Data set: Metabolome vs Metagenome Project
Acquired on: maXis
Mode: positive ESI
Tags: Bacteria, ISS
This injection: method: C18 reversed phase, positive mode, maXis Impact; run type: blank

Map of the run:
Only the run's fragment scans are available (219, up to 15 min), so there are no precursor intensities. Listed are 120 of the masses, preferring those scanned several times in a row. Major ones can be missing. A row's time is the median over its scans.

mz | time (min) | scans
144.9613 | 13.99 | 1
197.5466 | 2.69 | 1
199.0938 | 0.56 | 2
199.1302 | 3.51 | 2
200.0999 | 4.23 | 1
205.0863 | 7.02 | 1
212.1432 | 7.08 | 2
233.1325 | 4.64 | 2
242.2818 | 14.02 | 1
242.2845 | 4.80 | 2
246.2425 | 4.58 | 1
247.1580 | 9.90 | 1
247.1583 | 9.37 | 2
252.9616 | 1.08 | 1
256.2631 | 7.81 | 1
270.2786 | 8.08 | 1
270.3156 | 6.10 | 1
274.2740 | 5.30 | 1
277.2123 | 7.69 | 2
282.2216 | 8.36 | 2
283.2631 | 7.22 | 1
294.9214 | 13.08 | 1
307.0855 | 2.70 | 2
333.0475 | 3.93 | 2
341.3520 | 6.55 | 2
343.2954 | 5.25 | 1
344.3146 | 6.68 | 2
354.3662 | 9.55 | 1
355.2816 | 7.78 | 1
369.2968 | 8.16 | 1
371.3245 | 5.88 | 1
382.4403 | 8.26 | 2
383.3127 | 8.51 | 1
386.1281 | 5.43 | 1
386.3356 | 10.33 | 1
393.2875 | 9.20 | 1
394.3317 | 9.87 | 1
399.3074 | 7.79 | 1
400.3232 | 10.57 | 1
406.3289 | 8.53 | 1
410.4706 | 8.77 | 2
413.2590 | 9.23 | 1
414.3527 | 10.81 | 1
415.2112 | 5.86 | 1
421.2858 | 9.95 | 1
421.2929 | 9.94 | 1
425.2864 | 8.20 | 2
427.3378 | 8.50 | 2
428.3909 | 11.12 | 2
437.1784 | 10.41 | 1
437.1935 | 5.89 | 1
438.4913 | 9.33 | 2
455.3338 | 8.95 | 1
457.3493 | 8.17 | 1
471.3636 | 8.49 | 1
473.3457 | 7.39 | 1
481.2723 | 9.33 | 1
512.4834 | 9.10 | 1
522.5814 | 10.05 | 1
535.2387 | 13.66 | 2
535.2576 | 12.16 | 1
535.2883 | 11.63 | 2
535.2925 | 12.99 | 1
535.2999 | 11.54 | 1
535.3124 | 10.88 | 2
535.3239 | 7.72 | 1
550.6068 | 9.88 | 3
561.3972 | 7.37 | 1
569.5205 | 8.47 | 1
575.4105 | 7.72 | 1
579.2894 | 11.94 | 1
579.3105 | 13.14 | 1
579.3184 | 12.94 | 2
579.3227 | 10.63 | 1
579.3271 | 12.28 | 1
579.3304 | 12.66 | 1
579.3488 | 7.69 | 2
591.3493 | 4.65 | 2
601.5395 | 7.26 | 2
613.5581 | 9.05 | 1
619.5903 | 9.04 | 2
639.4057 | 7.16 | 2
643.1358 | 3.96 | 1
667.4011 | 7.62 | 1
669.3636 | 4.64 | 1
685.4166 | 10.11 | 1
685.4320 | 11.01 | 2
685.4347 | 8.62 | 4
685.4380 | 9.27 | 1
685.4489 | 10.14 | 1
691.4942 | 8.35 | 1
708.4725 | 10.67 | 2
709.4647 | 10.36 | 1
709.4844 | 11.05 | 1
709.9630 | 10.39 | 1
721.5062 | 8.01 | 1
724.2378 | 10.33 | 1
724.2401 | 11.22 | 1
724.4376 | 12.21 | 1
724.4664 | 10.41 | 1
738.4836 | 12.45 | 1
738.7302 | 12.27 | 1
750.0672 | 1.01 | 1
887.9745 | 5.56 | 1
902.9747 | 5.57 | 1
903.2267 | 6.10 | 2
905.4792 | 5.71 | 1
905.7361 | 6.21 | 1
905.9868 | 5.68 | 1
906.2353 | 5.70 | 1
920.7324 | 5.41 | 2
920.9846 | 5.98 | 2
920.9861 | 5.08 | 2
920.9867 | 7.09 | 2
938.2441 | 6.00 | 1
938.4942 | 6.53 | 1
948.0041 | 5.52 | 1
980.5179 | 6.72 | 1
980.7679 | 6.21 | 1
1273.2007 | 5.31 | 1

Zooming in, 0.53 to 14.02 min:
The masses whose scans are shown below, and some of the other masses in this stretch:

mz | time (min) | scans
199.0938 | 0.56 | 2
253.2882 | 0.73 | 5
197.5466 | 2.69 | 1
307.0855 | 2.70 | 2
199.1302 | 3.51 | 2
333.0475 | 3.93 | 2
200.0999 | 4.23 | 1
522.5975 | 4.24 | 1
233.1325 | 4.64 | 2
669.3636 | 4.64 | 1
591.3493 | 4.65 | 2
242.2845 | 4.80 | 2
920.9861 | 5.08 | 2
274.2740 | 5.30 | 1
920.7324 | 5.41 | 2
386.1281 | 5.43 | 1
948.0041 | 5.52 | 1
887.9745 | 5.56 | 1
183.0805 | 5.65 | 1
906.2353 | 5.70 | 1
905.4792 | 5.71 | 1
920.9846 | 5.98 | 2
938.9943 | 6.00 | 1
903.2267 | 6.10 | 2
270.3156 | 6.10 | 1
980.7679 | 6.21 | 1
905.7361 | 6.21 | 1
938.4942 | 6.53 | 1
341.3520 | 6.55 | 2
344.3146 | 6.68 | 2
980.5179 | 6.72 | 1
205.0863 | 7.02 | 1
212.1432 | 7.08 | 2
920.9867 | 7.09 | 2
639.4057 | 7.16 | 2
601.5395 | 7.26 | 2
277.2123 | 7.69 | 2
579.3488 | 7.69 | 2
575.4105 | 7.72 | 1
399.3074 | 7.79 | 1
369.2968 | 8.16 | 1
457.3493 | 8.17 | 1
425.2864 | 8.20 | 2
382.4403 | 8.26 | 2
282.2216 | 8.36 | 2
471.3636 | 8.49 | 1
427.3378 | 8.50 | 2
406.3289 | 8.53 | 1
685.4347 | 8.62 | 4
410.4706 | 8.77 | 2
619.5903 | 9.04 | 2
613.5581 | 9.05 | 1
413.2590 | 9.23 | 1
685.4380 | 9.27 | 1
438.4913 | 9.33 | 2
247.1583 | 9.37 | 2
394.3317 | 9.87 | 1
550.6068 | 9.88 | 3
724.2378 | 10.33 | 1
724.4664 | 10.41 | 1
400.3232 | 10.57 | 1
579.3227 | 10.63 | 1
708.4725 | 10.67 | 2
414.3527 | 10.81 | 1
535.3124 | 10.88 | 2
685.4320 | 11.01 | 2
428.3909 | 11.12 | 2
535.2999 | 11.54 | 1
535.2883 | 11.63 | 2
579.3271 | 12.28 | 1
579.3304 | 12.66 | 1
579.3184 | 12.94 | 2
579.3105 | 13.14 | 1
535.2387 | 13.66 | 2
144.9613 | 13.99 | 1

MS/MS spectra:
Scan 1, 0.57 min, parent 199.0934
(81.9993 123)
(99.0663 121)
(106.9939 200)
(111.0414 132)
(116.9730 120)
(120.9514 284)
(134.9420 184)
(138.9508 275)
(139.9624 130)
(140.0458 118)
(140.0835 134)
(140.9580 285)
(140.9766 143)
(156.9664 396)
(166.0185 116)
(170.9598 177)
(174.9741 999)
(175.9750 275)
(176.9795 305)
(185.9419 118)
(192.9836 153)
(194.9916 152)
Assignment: No formula scored well. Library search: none.

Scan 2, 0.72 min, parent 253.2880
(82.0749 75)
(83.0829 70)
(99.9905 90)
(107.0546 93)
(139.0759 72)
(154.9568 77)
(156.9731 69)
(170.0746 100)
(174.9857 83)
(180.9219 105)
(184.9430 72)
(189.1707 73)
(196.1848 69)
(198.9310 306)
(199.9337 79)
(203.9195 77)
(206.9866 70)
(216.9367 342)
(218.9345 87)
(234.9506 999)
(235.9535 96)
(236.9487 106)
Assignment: No formula scored well. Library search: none.

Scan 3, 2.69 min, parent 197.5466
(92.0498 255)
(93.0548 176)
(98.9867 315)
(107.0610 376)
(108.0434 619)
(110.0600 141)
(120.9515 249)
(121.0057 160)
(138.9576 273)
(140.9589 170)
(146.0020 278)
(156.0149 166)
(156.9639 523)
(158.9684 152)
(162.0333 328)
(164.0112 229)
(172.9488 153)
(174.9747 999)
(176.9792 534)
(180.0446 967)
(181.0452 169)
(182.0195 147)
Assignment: No formula scored well. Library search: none.

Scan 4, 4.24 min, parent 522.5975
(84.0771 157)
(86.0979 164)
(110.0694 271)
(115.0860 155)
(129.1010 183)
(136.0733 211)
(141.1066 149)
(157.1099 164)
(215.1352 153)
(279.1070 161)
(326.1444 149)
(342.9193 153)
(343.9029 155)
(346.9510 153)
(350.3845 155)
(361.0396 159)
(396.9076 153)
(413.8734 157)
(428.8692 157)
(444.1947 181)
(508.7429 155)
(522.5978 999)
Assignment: Best ion formula, uncertain: C36H76N+. Much of the strong signal is not assigned to this ion.

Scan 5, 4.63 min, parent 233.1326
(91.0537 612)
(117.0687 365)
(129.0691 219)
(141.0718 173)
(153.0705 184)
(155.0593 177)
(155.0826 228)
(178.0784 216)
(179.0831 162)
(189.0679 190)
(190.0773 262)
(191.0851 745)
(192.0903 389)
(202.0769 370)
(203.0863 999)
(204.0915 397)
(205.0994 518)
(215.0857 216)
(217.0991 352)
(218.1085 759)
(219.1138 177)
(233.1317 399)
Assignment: Ion formula C18H17+; adduct and structure open. Confidence 1.00. Class: Dibenzocycloheptenes.
Fragment ions:
  91.0537 C7H7+
  117.0687 C9H9+
  129.0691 C10H9+
  153.0705 C12H9+ loss of C6H8
  178.0784 C14H10+•
  190.0773 C15H10+•
  191.0851 C15H11+ loss of C3H6
  203.0863 C16H11+ loss of C2H6
  218.1085 C17H14+•
  233.1317 C18H17+ precursor

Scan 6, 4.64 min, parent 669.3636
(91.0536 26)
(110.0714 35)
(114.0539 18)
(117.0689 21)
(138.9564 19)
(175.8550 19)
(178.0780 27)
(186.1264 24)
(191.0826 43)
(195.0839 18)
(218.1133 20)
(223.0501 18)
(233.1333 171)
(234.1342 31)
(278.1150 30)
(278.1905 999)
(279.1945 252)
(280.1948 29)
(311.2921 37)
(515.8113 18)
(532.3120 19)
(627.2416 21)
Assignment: Ion formula C42H50N2NaO4+; adduct and structure open. Confidence 0.91.
Possible structures for C21H25NO2 [2M+Na]+ (probability):
  CN(C)CCCC1(OC=O)c2ccccc2CCc2ccccc21 (in silico), p=15%
  none of these, p=85%
Fragment ions:
  233.1333 C18H17+
  278.1905 C20H24N+

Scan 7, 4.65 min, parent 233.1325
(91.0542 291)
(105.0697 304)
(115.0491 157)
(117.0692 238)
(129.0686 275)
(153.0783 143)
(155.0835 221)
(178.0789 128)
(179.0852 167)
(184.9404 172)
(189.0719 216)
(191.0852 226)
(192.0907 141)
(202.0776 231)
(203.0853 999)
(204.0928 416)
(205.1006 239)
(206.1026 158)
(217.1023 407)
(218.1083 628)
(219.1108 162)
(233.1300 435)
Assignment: Ion formula C18H17+; adduct and structure open. Confidence 1.00. Class: Dibenzocycloheptenes.
Fragment ions:
  91.0542 C7H7+
  105.0697 C8H9+
  117.0692 C9H9+
  179.0852 C14H11+ loss of C4H6
  191.0852 C15H11+ loss of C3H6
  203.0853 C16H11+ loss of C2H6
  204.0928 C16H12+•
  205.1006 C16H13+ loss of C2H4
  218.1083 C17H14+•
  233.1300 C18H17+ precursor

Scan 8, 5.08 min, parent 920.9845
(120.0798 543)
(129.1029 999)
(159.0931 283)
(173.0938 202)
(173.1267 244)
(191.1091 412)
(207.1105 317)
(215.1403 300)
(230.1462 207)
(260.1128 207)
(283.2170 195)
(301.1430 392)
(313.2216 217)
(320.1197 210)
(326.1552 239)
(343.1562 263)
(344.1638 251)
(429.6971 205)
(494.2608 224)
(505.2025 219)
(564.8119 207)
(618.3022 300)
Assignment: Small ions: 129.1029 C6H13N2O+, 120.0798 C8H10N+. Often a marker: 120.0798 (phenylalanine immonium); isomers are possible. No formula scored well. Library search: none.

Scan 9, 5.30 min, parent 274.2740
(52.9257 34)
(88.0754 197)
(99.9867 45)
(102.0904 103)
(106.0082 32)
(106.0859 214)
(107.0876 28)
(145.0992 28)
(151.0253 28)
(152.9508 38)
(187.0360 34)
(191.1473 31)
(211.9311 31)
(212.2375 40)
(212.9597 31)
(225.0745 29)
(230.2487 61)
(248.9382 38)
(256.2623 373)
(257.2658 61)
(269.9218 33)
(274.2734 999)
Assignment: Ion formula C16H36NO2+; adduct and structure open. Confidence 1.00.
Fragment ions:
  88.0754 C4H10NO+
  102.0904 C5H12NO+
  106.0859 C4H12NO2+
  212.2375 C14H30N+ loss of C2H6O2
  230.2487 C14H32NO+ loss of C2H4O
  256.2623 C16H34NO+ loss of H2O
  274.2734 C16H36NO2+ precursor

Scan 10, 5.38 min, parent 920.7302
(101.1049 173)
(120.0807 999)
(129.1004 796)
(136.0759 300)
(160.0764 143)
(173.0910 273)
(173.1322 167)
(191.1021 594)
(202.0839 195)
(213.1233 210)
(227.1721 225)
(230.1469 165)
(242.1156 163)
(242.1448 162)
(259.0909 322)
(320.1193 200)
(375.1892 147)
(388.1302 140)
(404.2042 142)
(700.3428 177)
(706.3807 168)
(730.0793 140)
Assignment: Small ions: 173.1322 C13H17+, 136.0759 C8H10NO+, 120.0807 C8H10N+. Often a marker: 136.0759 (tyrosine immonium), 120.0807 (phenylalanine immonium); isomers are possible. No formula scored well. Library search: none.

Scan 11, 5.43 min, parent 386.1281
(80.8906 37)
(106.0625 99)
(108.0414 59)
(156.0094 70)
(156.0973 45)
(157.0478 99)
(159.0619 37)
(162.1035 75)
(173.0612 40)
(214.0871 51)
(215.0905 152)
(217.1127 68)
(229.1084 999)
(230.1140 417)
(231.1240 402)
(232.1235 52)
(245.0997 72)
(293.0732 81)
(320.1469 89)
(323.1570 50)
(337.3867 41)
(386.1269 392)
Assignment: Ion C18H20N5O3S+, likely [M+H]+ of C18H19N5O3S; structure open. Confidence 0.94.
Possible structures for C18H19N5O3S [M+H]+ (probability):
  Nc1ccc(S(=O)(=O)Nc2nc3ccccc3nc2N2CCOCC2)cc1, p=11%
  none of these, p=89%
Fragment ions:
  214.0871 C13H12NO2+
  229.1084 C12H13N4O+
  231.1240 C12H15N4O+
  245.0997 C15H17OS+
  293.0732 C17H13N2OS+ loss of CH7N3O2
  386.1269 C18H20N5O3S+ precursor

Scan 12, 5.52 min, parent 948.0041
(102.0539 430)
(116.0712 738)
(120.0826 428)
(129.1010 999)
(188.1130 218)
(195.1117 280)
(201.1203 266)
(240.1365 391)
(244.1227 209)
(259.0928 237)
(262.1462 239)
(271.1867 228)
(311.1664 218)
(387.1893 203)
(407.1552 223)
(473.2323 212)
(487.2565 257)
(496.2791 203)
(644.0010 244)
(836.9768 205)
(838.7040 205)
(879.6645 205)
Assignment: Small ions: 116.0712 C5H10NO2+, 102.0539 C4H8NO2+. No formula scored well. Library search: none.

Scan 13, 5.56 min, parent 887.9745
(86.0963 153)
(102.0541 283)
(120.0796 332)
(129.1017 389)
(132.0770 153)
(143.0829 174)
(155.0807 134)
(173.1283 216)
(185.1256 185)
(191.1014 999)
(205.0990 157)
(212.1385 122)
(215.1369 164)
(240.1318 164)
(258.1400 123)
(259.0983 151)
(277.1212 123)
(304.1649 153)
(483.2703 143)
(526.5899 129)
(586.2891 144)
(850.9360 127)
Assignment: Small ions: 102.0541 C4H8NO2+, 86.0963 C5H12N+. Often a marker: 86.0963 (leucine or isoleucine immonium); isomers are possible. No formula scored well. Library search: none.

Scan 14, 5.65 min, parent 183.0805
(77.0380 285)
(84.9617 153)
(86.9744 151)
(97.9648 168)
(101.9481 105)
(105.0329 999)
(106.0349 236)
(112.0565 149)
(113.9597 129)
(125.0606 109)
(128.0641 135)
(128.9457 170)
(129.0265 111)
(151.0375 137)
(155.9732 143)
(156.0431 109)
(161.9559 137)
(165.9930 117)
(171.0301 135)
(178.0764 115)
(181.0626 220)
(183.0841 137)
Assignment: Ion C13H11O+, likely [M+H]+ of C13H10O; structure open. Much of the strong signal is not assigned to this ion.

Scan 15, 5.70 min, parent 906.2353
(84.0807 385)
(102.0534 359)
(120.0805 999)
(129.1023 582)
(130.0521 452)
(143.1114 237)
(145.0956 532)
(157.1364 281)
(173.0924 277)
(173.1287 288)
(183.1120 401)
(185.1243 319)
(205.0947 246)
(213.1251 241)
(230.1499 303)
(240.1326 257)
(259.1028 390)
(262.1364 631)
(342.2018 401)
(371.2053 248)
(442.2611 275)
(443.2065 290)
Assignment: Small ions: 129.1023 C6H13N2O+, 120.0805 C8H10N+, 84.0807 C5H10N+. Often a marker: 120.0805 (phenylalanine immonium), 84.0807 (lysine or pipecolate immonium); isomers are possible. No formula scored well. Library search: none.

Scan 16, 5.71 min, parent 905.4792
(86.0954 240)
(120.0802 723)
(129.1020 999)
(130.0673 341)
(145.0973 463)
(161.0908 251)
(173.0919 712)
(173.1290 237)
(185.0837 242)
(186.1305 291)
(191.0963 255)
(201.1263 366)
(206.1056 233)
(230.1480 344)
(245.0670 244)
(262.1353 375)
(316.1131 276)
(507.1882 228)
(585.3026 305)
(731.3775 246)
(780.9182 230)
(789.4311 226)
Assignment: Small ions: 120.0802 C8H10N+, 86.0954 C5H12N+. Often a marker: 120.0802 (phenylalanine immonium), 86.0954 (leucine or isoleucine immonium); isomers are possible. No formula scored well. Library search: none.

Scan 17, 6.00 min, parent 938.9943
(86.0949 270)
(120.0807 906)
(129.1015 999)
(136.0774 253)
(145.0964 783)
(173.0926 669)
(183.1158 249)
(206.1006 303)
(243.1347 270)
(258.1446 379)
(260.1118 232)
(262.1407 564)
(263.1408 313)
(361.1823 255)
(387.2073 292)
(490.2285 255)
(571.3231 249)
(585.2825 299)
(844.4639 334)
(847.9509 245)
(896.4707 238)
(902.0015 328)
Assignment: Small ions: 145.0964 C6H13N2O2+, 120.0807 C8H10N+. Often a marker: 120.0807 (phenylalanine immonium); isomers are possible. No formula scored well. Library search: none.

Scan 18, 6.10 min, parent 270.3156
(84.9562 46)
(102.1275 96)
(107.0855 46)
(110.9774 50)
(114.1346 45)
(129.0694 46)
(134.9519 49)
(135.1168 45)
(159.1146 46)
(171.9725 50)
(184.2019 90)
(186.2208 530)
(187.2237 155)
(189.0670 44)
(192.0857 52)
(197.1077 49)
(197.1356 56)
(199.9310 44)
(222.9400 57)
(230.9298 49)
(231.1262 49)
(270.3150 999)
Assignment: Ion formula C18H40N+; adduct and structure open. Confidence 0.99. Class: Organonitrogen compounds.
Fragment ions:
  102.1275 C6H16N+
  186.2208 C12H28N+ loss of C6H12
  270.3150 C18H40N+ precursor

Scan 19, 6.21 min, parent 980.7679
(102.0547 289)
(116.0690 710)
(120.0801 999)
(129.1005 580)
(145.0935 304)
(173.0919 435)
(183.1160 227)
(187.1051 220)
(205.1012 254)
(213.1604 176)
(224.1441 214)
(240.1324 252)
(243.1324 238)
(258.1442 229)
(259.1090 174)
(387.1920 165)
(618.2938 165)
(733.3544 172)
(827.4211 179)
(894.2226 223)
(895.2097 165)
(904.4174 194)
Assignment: Small ions: 120.0801 C8H10N+, 102.0547 C4H8NO2+. Often a marker: 120.0801 (phenylalanine immonium); isomers are possible. No formula scored well. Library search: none.

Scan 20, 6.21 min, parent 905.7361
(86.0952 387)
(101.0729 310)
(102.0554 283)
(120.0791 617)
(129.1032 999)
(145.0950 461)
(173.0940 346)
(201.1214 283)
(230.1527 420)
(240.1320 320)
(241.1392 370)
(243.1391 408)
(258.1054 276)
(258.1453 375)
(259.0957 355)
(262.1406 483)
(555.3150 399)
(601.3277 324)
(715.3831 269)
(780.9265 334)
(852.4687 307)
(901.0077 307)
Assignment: Small ions: 102.0554 C4H8NO2+. No formula scored well. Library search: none.

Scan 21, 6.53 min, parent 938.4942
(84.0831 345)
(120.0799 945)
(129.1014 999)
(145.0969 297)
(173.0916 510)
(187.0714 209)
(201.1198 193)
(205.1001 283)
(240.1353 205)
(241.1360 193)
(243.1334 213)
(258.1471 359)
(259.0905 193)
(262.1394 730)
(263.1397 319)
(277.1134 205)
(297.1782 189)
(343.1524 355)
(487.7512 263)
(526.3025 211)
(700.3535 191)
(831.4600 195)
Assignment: Small ions: 173.0916 C7H13N2O3+, 145.0969 C6H13N2O2+, 120.0799 C8H10N+. Often a marker: 120.0799 (phenylalanine immonium); isomers are possible. No formula scored well. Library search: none.

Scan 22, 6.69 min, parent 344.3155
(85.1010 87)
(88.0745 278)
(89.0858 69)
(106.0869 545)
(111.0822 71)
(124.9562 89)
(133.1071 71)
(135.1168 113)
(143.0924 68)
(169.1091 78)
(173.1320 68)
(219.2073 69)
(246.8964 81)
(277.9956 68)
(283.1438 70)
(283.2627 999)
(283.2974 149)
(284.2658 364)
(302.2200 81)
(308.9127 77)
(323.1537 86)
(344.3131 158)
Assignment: Ion C20H42NO3+, likely [M+H]+ of C20H41NO3; structure open. Confidence 0.98.
Possible structures for C20H41NO3 [M+H]+ (probability):
  N,N-bis(2-hydroxyethyl)hexadecanamide, CCCCCCCCCCCCCCCC(=O)N(CCO)CCO, p=44%
  none of these, p=56%
Fragment ions:
  85.1010 C6H13+
  106.0869 C4H12NO2+
  135.1168 C10H15+
  173.1320 C13H17+
  283.2627 C18H35O2+ loss of C2H7NO
  344.3131 C20H42NO3+ precursor

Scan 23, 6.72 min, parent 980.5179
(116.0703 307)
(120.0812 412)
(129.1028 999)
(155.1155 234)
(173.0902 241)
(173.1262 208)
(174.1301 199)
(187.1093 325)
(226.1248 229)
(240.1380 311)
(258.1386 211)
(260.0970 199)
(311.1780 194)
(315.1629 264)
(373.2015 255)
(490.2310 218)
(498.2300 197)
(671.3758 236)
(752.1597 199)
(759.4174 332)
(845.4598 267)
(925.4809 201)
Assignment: Small ions: 129.1028 C6H13N2O+, 120.0812 C8H10N+, 116.0703 C5H10NO2+. Often a marker: 120.0812 (phenylalanine immonium); isomers are possible. No formula scored well. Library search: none.

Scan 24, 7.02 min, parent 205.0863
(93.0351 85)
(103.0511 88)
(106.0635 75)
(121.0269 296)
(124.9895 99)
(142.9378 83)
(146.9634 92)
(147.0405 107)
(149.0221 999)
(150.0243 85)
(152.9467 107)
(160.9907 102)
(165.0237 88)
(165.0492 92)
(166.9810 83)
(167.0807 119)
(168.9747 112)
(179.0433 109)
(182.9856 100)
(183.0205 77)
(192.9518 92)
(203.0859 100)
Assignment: Best ion formula, uncertain: C12H13O3+.

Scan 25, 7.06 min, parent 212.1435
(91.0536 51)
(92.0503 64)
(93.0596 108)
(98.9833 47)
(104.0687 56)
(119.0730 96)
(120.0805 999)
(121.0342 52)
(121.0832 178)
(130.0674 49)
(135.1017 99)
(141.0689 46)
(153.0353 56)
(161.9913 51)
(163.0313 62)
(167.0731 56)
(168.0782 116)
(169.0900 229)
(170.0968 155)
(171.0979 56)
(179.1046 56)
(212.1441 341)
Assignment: Ion C15H18N+, likely [M+H]+ of C15H17N; structure open. Confidence 0.97. Class: Benzene and substituted derivatives.
Possible structures for C15H17N [M+H]+ (probability):
  N-phenyl-4-propan-2-ylaniline, CC(C)c1ccc(Nc2ccccc2)cc1, p=29%
  N-phenyl-3-propan-2-ylaniline, CC(C)c1cccc(Nc2ccccc2)c1, p=3%
  none of these, p=68%
Fragment ions:
  91.0536 C7H7+
  92.0503 C6H6N+
  120.0805 C8H10N+ loss of C7H8
  141.0689 C11H9+ loss of C4H9N
  170.0968 C12H12N+ loss of C3H6
  212.1441 C15H18N+ precursor

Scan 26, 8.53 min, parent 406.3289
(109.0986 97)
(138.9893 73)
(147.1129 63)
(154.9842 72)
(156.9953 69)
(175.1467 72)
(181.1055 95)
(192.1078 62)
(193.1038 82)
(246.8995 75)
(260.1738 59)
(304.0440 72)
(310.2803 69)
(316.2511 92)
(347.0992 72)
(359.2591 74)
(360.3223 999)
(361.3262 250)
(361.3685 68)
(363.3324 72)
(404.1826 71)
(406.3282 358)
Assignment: Ion formula C23H45NNaO3+; adduct and structure open. This ion alone may not settle the call. Confidence 0.94.
Fragment ions:
  360.3223 C22H43NNaO+ loss of CH2O2
  406.3282 C23H45NNaO3+ precursor

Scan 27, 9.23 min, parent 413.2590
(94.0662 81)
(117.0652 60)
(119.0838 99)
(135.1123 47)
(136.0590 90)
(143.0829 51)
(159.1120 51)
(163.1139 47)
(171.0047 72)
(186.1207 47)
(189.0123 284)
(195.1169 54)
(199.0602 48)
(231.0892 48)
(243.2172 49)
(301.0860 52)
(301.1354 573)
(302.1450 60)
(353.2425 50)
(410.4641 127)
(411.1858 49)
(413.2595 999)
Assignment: Small ions: 135.1123 C5H15N2O2+, 117.0652 C4H9N2O2+. No formula scored well. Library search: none.

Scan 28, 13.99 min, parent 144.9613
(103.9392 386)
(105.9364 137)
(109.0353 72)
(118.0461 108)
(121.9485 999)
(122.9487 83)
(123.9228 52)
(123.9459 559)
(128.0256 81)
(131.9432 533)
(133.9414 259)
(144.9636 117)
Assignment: Reads as inorganic or metal-containing ion. Confidence 0.80.

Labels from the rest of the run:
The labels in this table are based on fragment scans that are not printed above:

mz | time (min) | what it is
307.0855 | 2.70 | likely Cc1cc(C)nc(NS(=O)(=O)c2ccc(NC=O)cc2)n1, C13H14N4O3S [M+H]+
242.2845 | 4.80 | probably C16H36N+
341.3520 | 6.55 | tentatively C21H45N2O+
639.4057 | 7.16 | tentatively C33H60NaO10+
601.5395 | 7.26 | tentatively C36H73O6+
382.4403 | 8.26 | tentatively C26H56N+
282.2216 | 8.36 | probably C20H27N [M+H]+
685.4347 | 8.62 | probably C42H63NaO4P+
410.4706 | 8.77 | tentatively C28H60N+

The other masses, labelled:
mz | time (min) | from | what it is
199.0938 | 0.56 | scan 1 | unknown
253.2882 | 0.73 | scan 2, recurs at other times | unknown (perhaps background, or a peak's tail)
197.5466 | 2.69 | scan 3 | unknown
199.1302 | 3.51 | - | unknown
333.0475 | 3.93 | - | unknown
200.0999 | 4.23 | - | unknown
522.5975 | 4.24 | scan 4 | tentatively C36H76N+ (the spectrum may be mixed)
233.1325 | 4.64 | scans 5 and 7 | C18H17+
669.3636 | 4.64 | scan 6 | C42H50N2NaO4+
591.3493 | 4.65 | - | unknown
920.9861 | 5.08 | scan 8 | unknown
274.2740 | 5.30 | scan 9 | C16H36NO2+
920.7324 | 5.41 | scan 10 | unknown
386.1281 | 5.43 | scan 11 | probably C18H19N5O3S [M+H]+
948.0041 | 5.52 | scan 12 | unknown
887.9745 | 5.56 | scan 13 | unknown
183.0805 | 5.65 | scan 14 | probably C13H10O [M+H]+ (the spectrum may be mixed)
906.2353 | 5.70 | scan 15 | unknown
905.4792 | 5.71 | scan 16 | unknown
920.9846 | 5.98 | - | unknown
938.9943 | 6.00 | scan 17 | unknown
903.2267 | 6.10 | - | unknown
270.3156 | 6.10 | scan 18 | C18H40N+
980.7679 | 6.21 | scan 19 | unknown
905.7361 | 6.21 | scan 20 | unknown
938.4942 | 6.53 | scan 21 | unknown
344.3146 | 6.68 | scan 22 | probably C20H41NO3 [M+H]+
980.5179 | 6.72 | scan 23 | unknown
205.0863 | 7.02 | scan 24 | tentatively C12H13O3+
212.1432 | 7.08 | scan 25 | probably C15H17N [M+H]+
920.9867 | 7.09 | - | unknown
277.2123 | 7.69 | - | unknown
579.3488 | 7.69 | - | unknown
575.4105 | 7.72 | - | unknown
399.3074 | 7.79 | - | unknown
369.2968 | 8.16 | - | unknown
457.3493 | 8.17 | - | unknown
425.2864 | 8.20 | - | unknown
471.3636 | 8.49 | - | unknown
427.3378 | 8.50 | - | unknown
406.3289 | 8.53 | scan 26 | probably C23H45NNaO3+
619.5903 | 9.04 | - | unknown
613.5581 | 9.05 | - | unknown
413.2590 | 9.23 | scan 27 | unknown
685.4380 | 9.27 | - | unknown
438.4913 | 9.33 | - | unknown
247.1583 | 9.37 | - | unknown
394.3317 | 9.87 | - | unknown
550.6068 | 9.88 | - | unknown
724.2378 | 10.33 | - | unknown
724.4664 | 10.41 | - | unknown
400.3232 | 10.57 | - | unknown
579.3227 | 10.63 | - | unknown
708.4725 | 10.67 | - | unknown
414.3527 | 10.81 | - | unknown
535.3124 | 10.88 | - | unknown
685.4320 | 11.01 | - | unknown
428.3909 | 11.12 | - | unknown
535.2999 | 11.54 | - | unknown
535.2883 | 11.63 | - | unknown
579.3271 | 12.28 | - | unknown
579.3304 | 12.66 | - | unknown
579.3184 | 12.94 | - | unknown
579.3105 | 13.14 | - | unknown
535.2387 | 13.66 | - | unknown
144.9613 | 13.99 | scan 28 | probably an inorganic or metal-containing ion